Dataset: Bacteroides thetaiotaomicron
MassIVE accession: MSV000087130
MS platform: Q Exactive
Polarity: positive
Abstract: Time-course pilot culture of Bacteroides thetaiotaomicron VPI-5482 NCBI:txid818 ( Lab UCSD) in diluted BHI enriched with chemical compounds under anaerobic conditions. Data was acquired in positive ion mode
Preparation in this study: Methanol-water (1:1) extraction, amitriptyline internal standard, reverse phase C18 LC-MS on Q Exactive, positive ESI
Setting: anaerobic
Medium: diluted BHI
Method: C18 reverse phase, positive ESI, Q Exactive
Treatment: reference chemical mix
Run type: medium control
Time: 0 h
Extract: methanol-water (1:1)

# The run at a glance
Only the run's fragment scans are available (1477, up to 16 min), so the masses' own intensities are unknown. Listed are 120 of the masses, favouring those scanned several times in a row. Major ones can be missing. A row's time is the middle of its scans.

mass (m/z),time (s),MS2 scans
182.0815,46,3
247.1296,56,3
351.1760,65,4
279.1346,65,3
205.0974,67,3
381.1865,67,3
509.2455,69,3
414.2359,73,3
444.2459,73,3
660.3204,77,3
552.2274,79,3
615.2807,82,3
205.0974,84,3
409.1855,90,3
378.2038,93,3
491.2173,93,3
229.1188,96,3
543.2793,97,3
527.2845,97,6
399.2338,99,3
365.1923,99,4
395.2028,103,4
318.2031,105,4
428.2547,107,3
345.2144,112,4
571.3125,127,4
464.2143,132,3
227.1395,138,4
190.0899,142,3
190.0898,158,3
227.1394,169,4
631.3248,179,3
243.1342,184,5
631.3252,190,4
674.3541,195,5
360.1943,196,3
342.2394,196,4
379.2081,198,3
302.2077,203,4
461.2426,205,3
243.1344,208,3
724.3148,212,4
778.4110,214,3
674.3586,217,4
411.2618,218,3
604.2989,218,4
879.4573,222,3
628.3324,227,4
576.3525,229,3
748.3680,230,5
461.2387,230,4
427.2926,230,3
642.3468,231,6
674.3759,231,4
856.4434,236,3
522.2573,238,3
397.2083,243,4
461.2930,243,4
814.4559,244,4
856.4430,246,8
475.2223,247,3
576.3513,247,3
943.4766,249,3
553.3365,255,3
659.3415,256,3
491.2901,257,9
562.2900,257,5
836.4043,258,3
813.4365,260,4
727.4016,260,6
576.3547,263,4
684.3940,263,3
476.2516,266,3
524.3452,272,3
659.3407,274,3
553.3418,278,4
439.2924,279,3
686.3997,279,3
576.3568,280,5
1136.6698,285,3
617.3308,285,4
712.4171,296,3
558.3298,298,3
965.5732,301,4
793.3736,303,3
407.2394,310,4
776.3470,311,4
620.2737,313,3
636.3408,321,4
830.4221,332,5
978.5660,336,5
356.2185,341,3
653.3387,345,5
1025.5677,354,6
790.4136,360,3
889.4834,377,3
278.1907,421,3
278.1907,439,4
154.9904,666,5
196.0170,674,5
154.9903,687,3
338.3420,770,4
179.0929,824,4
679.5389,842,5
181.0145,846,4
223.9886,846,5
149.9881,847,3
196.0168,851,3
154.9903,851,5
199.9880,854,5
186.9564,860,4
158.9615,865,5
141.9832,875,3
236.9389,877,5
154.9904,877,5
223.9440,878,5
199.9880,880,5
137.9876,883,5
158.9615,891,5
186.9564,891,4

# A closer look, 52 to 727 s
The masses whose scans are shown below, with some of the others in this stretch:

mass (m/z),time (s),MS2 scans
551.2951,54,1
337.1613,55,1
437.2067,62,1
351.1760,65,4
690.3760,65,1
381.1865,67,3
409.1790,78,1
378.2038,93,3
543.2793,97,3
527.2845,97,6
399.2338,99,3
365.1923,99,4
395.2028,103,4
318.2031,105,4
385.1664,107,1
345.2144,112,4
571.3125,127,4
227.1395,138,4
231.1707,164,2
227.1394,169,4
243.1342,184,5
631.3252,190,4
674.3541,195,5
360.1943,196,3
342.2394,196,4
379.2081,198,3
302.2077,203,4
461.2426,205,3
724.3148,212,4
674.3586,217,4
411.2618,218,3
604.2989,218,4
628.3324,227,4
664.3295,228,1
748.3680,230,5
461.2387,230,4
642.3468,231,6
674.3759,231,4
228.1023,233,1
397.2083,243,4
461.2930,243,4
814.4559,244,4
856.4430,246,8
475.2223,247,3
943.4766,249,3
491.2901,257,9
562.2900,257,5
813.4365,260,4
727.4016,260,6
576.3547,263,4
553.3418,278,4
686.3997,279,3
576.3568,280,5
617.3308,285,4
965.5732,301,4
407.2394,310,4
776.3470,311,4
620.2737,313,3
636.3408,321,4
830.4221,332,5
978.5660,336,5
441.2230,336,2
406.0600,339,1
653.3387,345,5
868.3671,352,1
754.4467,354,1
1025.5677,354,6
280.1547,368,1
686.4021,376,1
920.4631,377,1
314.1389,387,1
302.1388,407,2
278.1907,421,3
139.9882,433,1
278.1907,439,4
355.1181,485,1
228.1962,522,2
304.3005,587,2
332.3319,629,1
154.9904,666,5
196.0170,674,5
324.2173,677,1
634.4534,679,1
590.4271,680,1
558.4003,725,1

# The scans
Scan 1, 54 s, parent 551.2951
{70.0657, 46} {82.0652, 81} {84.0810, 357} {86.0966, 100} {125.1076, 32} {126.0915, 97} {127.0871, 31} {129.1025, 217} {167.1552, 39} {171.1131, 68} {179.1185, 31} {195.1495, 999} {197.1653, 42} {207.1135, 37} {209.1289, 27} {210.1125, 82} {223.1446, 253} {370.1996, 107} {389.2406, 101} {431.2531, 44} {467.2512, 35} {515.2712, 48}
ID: Tentative composition C23H43N4O11+. (p = 0.58).
Assigned peaks:
- 70.0657: C4H8N+
- 82.0652: C5H8N+
- 84.0810: C5H10N+
- 86.0966: C5H12N+
- 126.0915: C7H12NO+
- 129.1025: C6H13N2O+
- 171.1131: C8H15N2O2+
- 195.1495: C11H19N2O+
- 197.1653: C11H21N2O+
- 210.1125: C11H16NO3+
- 223.1446: C12H19N2O2+
- 389.2406: C17H33N4O6+
- 515.2712: C23H39N4O9+

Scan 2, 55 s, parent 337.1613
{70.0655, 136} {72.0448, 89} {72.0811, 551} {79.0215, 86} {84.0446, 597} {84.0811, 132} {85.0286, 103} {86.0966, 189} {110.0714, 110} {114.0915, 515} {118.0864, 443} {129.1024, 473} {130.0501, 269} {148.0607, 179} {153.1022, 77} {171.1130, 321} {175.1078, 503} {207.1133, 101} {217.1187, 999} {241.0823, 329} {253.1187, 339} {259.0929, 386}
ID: Tentative composition C13H25N2O8+. (p = 0.57).
Assigned peaks:
- 70.0655: C4H8N+
- 72.0448: C3H6NO+
- 72.0811: C4H10N+
- 84.0446: C4H6NO+
- 84.0811: C5H10N+
- 85.0286: C4H5O2+
- 86.0966: C5H12N+
- 114.0915: C6H12NO+
- 118.0864: C5H12NO2+
- 129.1024: C6H13N2O+
- 130.0501: C5H8NO3+
- 148.0607: C5H10NO4+
- 153.1022: C8H13N2O+
- 171.1130: C8H15N2O2+
- 175.1078: C7H15N2O3+
- 207.1133: C11H15N2O2+
- 217.1187: C9H17N2O4+
- 241.0823: C10H13N2O5+
- 253.1187: C12H17N2O4+
- 259.0929: C10H15N2O6+

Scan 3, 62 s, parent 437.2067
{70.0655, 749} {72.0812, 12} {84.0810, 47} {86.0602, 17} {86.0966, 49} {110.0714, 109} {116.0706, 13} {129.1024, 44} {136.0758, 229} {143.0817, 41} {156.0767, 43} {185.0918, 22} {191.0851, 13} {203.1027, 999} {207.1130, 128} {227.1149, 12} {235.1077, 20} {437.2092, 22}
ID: Fragments with one fitting formula: 136.0758 C8H10NO+, 110.0714 C5H8N3+, 70.0655 C4H8N+. Tentative formulas, best first: C17H33N4O7S+ 0.42. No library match.

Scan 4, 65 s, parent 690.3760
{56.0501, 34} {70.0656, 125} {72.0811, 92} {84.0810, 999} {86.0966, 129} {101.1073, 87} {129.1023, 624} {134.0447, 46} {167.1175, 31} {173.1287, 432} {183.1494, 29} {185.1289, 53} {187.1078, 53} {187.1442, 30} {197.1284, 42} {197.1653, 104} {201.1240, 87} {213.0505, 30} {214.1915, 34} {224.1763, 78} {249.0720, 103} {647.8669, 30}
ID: Fragments with one fitting formula: 173.1287 C8H17N2O2+, 129.1023 C6H13N2O+, 101.1073 C5H13N2+, 86.0966 C5H12N+, 84.0810 C5H10N+, 72.0811 C4H10N+, 70.0656 C4H8N+. Tentative formulas, best first: C39H52N3O8+ 0.11. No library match.

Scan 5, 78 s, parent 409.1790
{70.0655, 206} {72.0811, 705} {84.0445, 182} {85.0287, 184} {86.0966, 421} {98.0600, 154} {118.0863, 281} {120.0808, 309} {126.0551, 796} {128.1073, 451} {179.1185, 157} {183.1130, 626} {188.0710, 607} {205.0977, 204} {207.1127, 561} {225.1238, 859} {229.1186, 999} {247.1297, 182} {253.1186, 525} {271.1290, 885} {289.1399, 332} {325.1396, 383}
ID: Fragments with one fitting formula: 128.1073 C7H14NO+, 126.0551 C6H8NO2+, 120.0808 C8H10N+, 118.0863 C5H12NO2+, 98.0600 C5H8NO+, 86.0966 C5H12N+, 85.0287 C4H5O2+, 84.0445 C4H6NO+, 72.0811 C4H10N+, 70.0655 C4H8N+. Tentative formulas, best first: C20H29N2O5S+ 0.09. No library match.

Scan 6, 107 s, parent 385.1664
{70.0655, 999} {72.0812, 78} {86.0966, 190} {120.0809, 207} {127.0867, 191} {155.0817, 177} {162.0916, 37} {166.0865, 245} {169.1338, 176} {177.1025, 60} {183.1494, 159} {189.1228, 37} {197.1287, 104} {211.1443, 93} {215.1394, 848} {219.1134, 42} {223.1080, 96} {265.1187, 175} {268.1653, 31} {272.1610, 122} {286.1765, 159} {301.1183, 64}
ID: Fragments with one fitting formula: 169.1338 C9H17N2O+, 166.0865 C9H12NO2+, 155.0817 C7H11N2O2+, 127.0867 C6H11N2O+, 120.0809 C8H10N+, 86.0966 C5H12N+, 72.0812 C4H10N+, 70.0655 C4H8N+. No confident formula. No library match.

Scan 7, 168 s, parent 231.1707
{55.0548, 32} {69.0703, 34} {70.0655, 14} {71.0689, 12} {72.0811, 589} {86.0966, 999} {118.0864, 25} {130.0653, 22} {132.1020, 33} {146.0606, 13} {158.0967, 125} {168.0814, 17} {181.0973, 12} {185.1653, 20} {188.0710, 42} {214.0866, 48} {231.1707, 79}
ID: C11H23N2O3+; most likely C11H22N2O3 as [M+H]+. No structure assigned. (p = 0.95). Class: Carboxylic acids and derivatives.
Assigned peaks:
- 72.0811: C4H10N+
- 86.0966: C5H12N+
- 231.1707: C11H23N2O3+ (precursor)
Structure candidates for C11H22N2O3 [M+H]+, most likely first:
- 0.20 Valylleucine, CC(C)CC(NC(=O)C(N)C(C)C)C(=O)O
- 0.08 ValylIsoleucine, CCC(C)C(NC(=O)C(N)C(C)C)C(=O)O
- 0.05 2-(5-aminopentanoylamino)-4-methylpentanoic acid, CC(C)CC(NC(=O)CCCCN)C(=O)O
- 0.67 other

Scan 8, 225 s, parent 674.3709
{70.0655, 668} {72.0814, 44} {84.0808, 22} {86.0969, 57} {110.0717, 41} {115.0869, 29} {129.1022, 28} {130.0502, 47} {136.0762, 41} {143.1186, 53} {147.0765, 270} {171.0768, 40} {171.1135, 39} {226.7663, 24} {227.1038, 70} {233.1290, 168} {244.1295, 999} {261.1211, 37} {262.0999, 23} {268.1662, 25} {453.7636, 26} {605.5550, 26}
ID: Fragments with one fitting formula: 147.0765 C5H11N2O3+, 143.1186 C7H15N2O+, 86.0969 C5H12N+, 70.0655 C4H8N+. No confident formula. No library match.

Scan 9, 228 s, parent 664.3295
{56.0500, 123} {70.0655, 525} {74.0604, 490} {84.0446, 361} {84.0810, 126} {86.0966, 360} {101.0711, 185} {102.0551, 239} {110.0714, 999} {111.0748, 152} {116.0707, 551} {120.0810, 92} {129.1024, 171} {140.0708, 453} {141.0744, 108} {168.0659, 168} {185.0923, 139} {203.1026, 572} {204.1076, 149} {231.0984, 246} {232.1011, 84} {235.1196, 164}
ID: C28H47N7NaO10+; most likely C28H47N7O10 as [M+Na]+. No structure assigned. This ion alone may not settle the call. (p = 0.87).
Assigned peaks:
- 56.0500: C3H6N+
- 70.0655: C4H8N+
- 74.0604: C3H8NO+
- 84.0446: C4H6NO+
- 84.0810: C5H10N+
- 86.0966: C5H12N+
- 101.0711: C4H9N2O+
- 102.0551: C4H8NO2+
- 110.0714: C5H8N3+
- 116.0707: C5H10NO2+
- 120.0810: C8H10N+
- 129.1024: C6H13N2O+
- 140.0708: C7H10NO2+
- 168.0659: C8H10NO3+
- 185.0923: C8H13N2O3+
- 235.1196: C11H15N4O2+

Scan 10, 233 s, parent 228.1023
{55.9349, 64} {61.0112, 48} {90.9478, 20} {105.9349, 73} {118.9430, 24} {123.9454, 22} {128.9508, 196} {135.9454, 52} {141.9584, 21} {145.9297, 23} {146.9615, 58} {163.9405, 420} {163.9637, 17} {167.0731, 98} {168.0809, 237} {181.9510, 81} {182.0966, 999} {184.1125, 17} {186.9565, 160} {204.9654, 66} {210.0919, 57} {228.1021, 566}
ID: Tentative composition C14H14NO2+. This ion alone may not settle the call. (p = 0.73).
Assigned peaks:
- 168.0809: C12H10N+
- 182.0966: C13H12N+
- 210.0919: C14H12NO+
- 228.1021: C14H14NO2+ (precursor)

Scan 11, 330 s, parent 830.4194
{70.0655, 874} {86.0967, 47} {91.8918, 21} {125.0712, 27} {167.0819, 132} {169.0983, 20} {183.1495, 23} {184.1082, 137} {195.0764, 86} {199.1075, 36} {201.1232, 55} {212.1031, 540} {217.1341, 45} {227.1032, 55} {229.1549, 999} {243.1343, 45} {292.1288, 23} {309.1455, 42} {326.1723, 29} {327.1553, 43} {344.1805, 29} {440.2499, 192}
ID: Fragments with one fitting formula: 167.0819 C8H11N2O2+, 70.0655 C4H8N+. No confident formula. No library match.

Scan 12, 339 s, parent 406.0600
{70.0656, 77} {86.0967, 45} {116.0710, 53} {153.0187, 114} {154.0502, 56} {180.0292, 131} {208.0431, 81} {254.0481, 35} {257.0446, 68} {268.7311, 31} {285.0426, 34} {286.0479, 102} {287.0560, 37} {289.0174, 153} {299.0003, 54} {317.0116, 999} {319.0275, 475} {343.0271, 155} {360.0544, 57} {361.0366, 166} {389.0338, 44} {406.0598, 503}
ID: Tentative composition C18H16NO8S+. (p = 0.55).
Assigned peaks:
- 70.0656: C4H8N+
- 153.0187: C7H5O4+
- 154.0502: C7H8NO3+
- 180.0292: C8H6NO4+
- 208.0431: C10H10NO2S+
- 257.0446: C14H9O5+
- 286.0479: C15H10O6+•
- 289.0174: C14H9O5S+
- 317.0116: C15H9O6S+
- 319.0275: C15H11O6S+
- 343.0271: C17H11O6S+
- 360.0544: C17H14NO6S+
- 389.0338: C18H13O8S+
- 406.0598: C18H16NO8S+ (precursor)

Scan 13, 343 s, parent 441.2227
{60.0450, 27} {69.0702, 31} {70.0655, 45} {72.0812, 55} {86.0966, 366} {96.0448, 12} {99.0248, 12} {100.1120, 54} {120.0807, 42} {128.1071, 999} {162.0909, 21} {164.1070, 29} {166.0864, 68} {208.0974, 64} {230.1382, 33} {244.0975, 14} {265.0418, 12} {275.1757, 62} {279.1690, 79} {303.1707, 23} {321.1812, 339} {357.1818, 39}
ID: C21H33N2O8+; most likely C21H32N2O8 as [M+H]+. No structure assigned. (p = 0.90). Class: Carboxylic acids and derivatives.
Assigned peaks:
- 70.0655: C4H8N+
- 72.0812: C4H10N+
- 86.0966: C5H12N+
- 100.1120: C6H14N+
- 120.0807: C8H10N+
- 128.1071: C7H14NO+
- 166.0864: C9H12NO2+
- 208.0974: C11H14NO3+
- 275.1757: C16H23N2O2+
- 321.1812: C17H25N2O4+
Structure candidates for C21H32N2O8 [M+H]+, most likely first:
- 0.11 CC(C)CC(NC1OC(CO)C(O)C(O)C1O)C(=O)NC(Cc1ccccc1)C(=O)O (in silico)
- 0.89 other

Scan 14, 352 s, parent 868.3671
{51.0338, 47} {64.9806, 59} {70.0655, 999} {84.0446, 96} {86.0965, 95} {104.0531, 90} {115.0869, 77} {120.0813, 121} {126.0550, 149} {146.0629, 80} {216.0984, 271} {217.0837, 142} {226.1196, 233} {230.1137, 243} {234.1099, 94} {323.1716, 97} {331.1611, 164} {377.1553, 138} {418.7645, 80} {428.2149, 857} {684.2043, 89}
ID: Fragments with one fitting formula: 126.0550 C6H8NO2+, 120.0813 C8H10N+, 115.0869 C5H11N2O+, 86.0965 C5H12N+, 84.0446 C4H6NO+, 70.0655 C4H8N+. No confident formula. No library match.

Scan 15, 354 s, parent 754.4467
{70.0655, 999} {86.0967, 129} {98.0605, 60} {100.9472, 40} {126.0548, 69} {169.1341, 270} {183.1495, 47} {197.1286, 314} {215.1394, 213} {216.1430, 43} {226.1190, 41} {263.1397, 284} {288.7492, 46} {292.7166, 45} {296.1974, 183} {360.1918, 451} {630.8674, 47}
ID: C39H60N7O8+; most likely C39H59N7O8 as [M+H]+. No structure assigned. (p = 0.96). Class: Polypeptides.
Assigned peaks:
- 70.0655: C4H8N+
- 86.0967: C5H12N+
- 98.0605: C5H8NO+
- 126.0548: C6H8NO2+
- 169.1341: C9H17N2O+
- 183.1495: C10H19N2O+
- 197.1286: C10H17N2O2+
- 215.1394: C10H19N2O3+
- 226.1190: C10H16N3O3+
- 263.1397: C14H19N2O3+
- 296.1974: C15H26N3O3+
- 360.1918: C19H26N3O4+
Structure candidates for C39H59N7O8 [M+H]+, most likely first:
- 0.08 CC(C)C(NC(=O)C1CCCN1)C(=O)NC(C(=O)NC(C(=O)N1CCCC1C(=O)N1CCCC1C(=O)NC(Cc1ccccc1)C(=O)O)C(C)C)C(C)C (in silico)
- 0.04 CC(C)C(N)C(=O)N1CCCC1C(=O)NC(C(=O)NC(C(=O)N1CCCC1C(=O)N1CCCC1C(=O)NC(Cc1ccccc1)C(=O)O)C(C)C)C(C)C (in silico)
- 0.88 other

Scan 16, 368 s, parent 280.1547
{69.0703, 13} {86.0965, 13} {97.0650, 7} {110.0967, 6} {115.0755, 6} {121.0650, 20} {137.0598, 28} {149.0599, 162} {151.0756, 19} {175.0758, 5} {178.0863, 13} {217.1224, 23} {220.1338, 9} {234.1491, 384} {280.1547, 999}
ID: The ion is C15H22NO4+. (p = 1.00). Class: Carboxylic acids and derivatives.
Assigned peaks:
- 121.0650: C8H9O+
- 137.0598: C8H9O2+
- 149.0599: C9H9O2+
- 151.0756: C9H11O2+
- 217.1224: C14H17O2+
- 234.1491: C14H20NO2+
- 280.1547: C15H22NO4+ (precursor)

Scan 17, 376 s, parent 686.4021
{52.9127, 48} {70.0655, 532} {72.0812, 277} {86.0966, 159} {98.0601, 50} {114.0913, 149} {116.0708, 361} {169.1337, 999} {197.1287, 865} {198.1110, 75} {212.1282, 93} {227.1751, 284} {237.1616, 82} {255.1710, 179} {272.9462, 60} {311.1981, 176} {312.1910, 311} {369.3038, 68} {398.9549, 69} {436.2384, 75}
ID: Fragments with one fitting formula: 169.1337 C9H17N2O+, 116.0708 C5H10NO2+, 114.0913 C6H12NO+, 98.0601 C5H8NO+, 86.0966 C5H12N+, 72.0812 C4H10N+, 70.0655 C4H8N+. No confident formula. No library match.

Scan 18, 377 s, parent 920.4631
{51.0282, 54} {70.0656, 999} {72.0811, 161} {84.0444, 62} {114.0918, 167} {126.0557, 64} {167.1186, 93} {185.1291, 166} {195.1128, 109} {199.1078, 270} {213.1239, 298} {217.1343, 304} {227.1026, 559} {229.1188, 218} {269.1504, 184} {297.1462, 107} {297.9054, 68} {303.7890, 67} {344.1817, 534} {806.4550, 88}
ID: Fragments with one fitting formula: 167.1186 C9H15N2O+, 114.0918 C6H12NO+, 84.0444 C4H6NO+, 72.0811 C4H10N+, 70.0656 C4H8N+. No confident formula. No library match.

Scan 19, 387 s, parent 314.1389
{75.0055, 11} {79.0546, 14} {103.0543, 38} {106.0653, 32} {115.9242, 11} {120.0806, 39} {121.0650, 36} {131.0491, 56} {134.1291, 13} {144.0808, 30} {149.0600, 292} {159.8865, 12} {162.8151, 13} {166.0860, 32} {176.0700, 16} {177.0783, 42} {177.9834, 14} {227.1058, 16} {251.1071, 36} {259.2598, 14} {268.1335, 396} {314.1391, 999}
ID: The ion is C18H20NO4+. (p = 1.00). Class: Carboxylic acids and derivatives.
Assigned peaks:
- 103.0543: C8H7+
- 106.0653: C7H8N+
- 120.0806: C8H10N+
- 121.0650: C8H9O+
- 131.0491: C9H7O+
- 144.0808: C10H10N+
- 149.0600: C9H9O2+
- 166.0860: C9H12NO2+
- 176.0700: C10H10NO2+
- 177.0783: C10H11NO2+•
- 251.1071: C17H15O2+
- 268.1335: C17H18NO2+
- 314.1391: C18H20NO4+ (precursor)

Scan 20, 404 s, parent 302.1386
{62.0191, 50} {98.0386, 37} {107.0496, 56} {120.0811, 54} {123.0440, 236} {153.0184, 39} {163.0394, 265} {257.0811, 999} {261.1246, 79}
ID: Formula only (level 4): C17H19NO4, [M+H]+.
Assigned peaks:
- 107.0496: C7H7O+
- 120.0811: C8H10N+
- 123.0440: C7H7O2+
- 163.0394: C9H7O3+
- 257.0811: C15H13O4+

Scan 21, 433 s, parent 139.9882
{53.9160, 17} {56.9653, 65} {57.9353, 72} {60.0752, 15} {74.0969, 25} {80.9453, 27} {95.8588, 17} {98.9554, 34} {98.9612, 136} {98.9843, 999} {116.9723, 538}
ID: Likely inorganic or metal-containing ion. (p = 0.80)

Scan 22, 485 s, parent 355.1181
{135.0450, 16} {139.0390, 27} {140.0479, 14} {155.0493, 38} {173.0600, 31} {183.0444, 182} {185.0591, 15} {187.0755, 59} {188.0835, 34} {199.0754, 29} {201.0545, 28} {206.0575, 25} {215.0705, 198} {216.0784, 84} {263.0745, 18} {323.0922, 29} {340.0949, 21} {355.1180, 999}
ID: C20H19O6+; most likely C20H18O6 as [M+H]+. No structure assigned. (p = 0.94).
Assigned peaks:
- 135.0450: C8H7O2+
- 139.0390: C7H7O3+
- 155.0493: C11H7O+
- 173.0600: C11H9O2+
- 183.0444: C12H7O2+
- 185.0591: C12H9O2+
- 187.0755: C12H11O2+
- 188.0835: C12H12O2+•
- 199.0754: C13H11O2+
- 201.0545: C12H9O3+
- 206.0575: C11H10O4+•
- 215.0705: C13H11O3+
- 216.0784: C13H12O3+•
- 323.0922: C19H15O5+
- 340.0949: C19H16O6+•
- 355.1180: C20H19O6+ (precursor)

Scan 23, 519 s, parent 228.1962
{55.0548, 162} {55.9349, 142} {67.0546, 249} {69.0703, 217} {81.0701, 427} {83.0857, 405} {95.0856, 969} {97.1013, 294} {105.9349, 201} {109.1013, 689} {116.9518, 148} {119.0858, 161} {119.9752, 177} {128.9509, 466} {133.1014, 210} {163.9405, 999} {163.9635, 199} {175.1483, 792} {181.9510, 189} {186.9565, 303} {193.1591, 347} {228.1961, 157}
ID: The ion is C13H26NO2+. (p = 1.00).
Assigned peaks:
- 55.0548: C4H7+
- 67.0546: C5H7+
- 69.0703: C5H9+
- 81.0701: C6H9+
- 83.0857: C6H11+
- 95.0856: C7H11+
- 97.1013: C7H13+
- 109.1013: C8H13+
- 119.0858: C9H11+
- 133.1014: C10H13+
- 175.1483: C13H19+
- 193.1591: C13H21O+
- 228.1961: C13H26NO2+ (precursor)

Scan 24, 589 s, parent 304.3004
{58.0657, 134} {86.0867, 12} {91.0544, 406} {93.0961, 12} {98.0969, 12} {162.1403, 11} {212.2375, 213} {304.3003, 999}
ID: The ion is C21H38N+. (p = 1.00). Class: Benzene and substituted derivatives.
Assigned peaks:
- 58.0657: C3H8N+
- 91.0544: C7H7+
- 212.2375: C14H30N+
- 304.3003: C21H38N+ (precursor)

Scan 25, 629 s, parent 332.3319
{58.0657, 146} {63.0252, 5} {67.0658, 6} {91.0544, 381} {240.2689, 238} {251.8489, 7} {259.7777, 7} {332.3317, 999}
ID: The ion is C23H42N+. (p = 1.00). Class: Benzene and substituted derivatives.
Assigned peaks:
- 58.0657: C3H8N+
- 91.0544: C7H7+
- 240.2689: C16H34N+
- 332.3317: C23H42N+ (precursor)

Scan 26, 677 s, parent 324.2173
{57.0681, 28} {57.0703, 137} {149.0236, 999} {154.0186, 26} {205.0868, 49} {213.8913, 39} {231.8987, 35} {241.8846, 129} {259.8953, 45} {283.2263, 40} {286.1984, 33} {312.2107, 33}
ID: C18H30NO4+; most likely C18H26O4 as [M+NH4]+. No structure assigned. (p = 0.96). Class: Benzene and substituted derivatives.
Assigned peaks:
- 57.0703: C4H9+
- 149.0236: C8H5O3+
Structure candidates for C18H26O4 [M+NH4]+, most likely first:
- 0.09 CC(C)CCCOC(=O)c1ccccc1C(=O)OCC(C)C
- 0.05 1-O-hexyl 2-O-(2-methylpropyl) benzene-1,2-dicarboxylate, CCCCCCOC(=O)c1ccccc1C(=O)OCC(C)C
- 0.86 other

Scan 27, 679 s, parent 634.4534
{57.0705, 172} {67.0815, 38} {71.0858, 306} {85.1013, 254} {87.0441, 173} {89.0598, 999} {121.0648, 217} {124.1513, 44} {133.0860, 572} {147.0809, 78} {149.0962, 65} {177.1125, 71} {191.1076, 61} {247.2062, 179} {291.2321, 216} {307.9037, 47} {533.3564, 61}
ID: Level 2: Nonoxynol-9 | C33H60O10 | [M+NH4]+ | CCCCCCCCCc1ccc(OCCOCCOCCOCCOCCOCCOCCOCCOCCO)cc1 Regioisomers cannot be ruled out by MS2. (Benzenoids > Phenol ethers).
Assigned peaks:
- 57.0705: C4H9+ (*CCCC)
- 71.0858: C5H11+ (*CCCCC)
- 85.1013: C6H13+ (*CCCCCC)
- 87.0441: C4H7O2+
- 89.0598: C4H9O2+ (*CCOCCO)
- 121.0648: C8H9O+
- 133.0860: C6H13O3+ (*CCOCCOCCO)
- 147.0809: C10H11O+
- 149.0962: C10H13O+
- 177.1125: C8H17O4+ (*CCOCCOCCOCCO)
- 191.1076: C12H15O2+
- 247.2062: C17H27O+ (*CCOc1ccc(CCCCCCCCC)cc1)
- 291.2321: C19H31O2+ (*CCOCCOc1ccc(CCCCCCCCC)cc1)

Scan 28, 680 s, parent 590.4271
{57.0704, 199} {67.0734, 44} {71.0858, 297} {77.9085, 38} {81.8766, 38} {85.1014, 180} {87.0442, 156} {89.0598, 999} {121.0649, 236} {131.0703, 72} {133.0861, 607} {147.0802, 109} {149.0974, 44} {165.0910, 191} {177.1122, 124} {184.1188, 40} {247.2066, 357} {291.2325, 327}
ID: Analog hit: Nonoxynol-9 | CCCCCCCCCc1ccc(OCCOCCOCCOCCOCCOCCOCCOCCOCCO)cc1 | [M+NH4]+ | delta -44.0262 | -C2H4O. Likely C31H56O9, observed as [M+NH4]+. Treat the relationship as a lead only.
Assigned peaks:
- 57.0704: C4H9+
- 71.0858: C5H11+
- 85.1014: C6H13+
- 87.0442: C4H7O2+
- 121.0649: C8H9O+
- 131.0703: C6H11O3+
- 147.0802: C10H11O+
- 165.0910: C10H13O2+
- 247.2066: C17H27O+
- 291.2325: C19H31O2+

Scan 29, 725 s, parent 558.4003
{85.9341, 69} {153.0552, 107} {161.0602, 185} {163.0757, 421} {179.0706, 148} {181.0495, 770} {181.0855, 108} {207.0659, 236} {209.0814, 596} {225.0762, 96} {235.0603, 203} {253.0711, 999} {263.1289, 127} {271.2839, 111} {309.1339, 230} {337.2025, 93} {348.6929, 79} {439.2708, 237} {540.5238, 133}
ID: [M+NH4]+ of C30H52O8; a weak lead is tetrapentyl cyclohexane-1,2,4,5-tetracarboxylate, CCCCCOC(=O)C1CC(C(=O)OCCCCC)C(C(=O)OCCCCC)CC1C(=O)OCCCCC or something close to it. (p = 0.51). Class: Carboxylic acids and derivatives.
Assigned peaks:
- 153.0552: C8H9O3+
- 161.0602: C10H9O2+
- 163.0757: C10H11O2+
- 179.0706: C10H11O3+
- 181.0495: C9H9O4+
- 181.0855: C10H13O3+
- 207.0659: C11H11O4+
- 209.0814: C11H13O4+
- 225.0762: C11H13O5+
- 235.0603: C12H11O5+
- 253.0711: C12H13O6+
- 263.1289: C15H19O4+

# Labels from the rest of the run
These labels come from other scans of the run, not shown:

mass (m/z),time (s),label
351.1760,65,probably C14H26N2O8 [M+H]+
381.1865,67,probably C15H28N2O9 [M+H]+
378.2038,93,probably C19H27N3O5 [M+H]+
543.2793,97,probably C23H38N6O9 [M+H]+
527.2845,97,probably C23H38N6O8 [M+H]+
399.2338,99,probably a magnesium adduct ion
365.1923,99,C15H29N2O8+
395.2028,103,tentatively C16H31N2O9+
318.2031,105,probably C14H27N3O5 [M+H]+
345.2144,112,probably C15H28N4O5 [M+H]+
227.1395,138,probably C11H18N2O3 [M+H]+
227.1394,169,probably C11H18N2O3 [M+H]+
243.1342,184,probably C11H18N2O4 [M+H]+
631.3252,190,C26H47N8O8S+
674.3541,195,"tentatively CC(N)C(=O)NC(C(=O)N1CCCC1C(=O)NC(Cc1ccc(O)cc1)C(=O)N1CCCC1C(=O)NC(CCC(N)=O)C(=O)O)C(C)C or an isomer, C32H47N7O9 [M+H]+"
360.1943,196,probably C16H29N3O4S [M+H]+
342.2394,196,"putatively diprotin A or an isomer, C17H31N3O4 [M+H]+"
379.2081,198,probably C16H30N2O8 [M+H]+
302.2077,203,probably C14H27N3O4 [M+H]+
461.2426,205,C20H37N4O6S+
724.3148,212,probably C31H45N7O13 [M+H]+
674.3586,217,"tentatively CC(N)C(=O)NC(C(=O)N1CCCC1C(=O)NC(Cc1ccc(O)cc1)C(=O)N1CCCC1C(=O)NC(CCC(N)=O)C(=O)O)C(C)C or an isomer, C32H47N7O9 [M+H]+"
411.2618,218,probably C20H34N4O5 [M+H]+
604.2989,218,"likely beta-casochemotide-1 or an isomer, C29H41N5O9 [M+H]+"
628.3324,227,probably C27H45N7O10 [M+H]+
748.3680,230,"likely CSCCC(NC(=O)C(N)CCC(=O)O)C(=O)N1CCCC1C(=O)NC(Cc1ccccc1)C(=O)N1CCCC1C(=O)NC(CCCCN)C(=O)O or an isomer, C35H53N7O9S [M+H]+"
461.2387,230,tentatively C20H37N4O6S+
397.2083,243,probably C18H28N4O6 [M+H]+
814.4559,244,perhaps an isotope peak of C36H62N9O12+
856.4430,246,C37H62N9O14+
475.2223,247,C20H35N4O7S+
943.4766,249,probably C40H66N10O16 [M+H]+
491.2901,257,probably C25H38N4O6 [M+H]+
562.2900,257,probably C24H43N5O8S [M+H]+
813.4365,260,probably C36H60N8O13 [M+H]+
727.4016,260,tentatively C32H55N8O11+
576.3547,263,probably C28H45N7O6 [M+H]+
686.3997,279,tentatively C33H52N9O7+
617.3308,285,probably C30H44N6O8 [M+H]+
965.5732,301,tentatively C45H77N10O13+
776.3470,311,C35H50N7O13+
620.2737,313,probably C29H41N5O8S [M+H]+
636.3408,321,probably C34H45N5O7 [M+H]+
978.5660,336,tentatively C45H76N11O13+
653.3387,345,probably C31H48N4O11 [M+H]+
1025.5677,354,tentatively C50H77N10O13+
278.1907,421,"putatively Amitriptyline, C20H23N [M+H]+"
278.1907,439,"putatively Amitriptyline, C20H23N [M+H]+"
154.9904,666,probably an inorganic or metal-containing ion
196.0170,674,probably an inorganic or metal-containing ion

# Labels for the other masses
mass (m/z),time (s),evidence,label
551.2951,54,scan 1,tentatively C23H43N4O11+
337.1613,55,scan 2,tentatively C13H25N2O8+
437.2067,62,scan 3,no label
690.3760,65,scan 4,no label
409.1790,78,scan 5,no label
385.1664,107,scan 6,no label
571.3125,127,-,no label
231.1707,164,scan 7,probably C11H22N2O3 [M+H]+
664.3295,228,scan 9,probably C28H47N7O10 [M+Na]+
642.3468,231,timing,probably [M+H]+ of the molecule that gives 664.3295 (C28H47N7O10)
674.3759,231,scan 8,no label
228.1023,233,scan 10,tentatively C14H14NO2+
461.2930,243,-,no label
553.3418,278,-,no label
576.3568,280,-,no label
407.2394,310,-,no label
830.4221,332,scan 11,no label
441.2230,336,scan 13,probably C21H32N2O8 [M+H]+
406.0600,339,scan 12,tentatively C18H16NO8S+
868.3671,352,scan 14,no label
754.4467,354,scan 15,probably C39H59N7O8 [M+H]+
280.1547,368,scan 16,C15H22NO4+
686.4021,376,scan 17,no label
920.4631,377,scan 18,no label
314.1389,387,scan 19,C18H20NO4+
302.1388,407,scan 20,probably C17H19NO4 [M+H]+
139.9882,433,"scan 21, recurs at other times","probably an inorganic or metal-containing ion (perhaps background, or a peak's tail)"
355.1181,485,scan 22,probably C20H18O6 [M+H]+
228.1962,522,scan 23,C13H26NO2+
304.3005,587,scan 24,C21H38N+
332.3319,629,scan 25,C23H42N+
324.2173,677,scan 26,probably C18H26O4 [M+NH4]+
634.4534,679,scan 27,"putatively Nonoxynol-9, C33H60O10 [M+NH4]+, usually a lab contaminant"
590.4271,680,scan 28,probably C31H56O9 [M+NH4]+
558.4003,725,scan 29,"tentatively tetrapentyl cyclohexane-1,2,4,5-tetracarboxylate or an isomer, C30H52O8 [M+NH4]+, usually a lab contaminant"

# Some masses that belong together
- At 228 s, 2 masses probably come from one molecule, C28H47N7O10: 664.3295 [M+Na]+ and 642.3468 [M+H]+.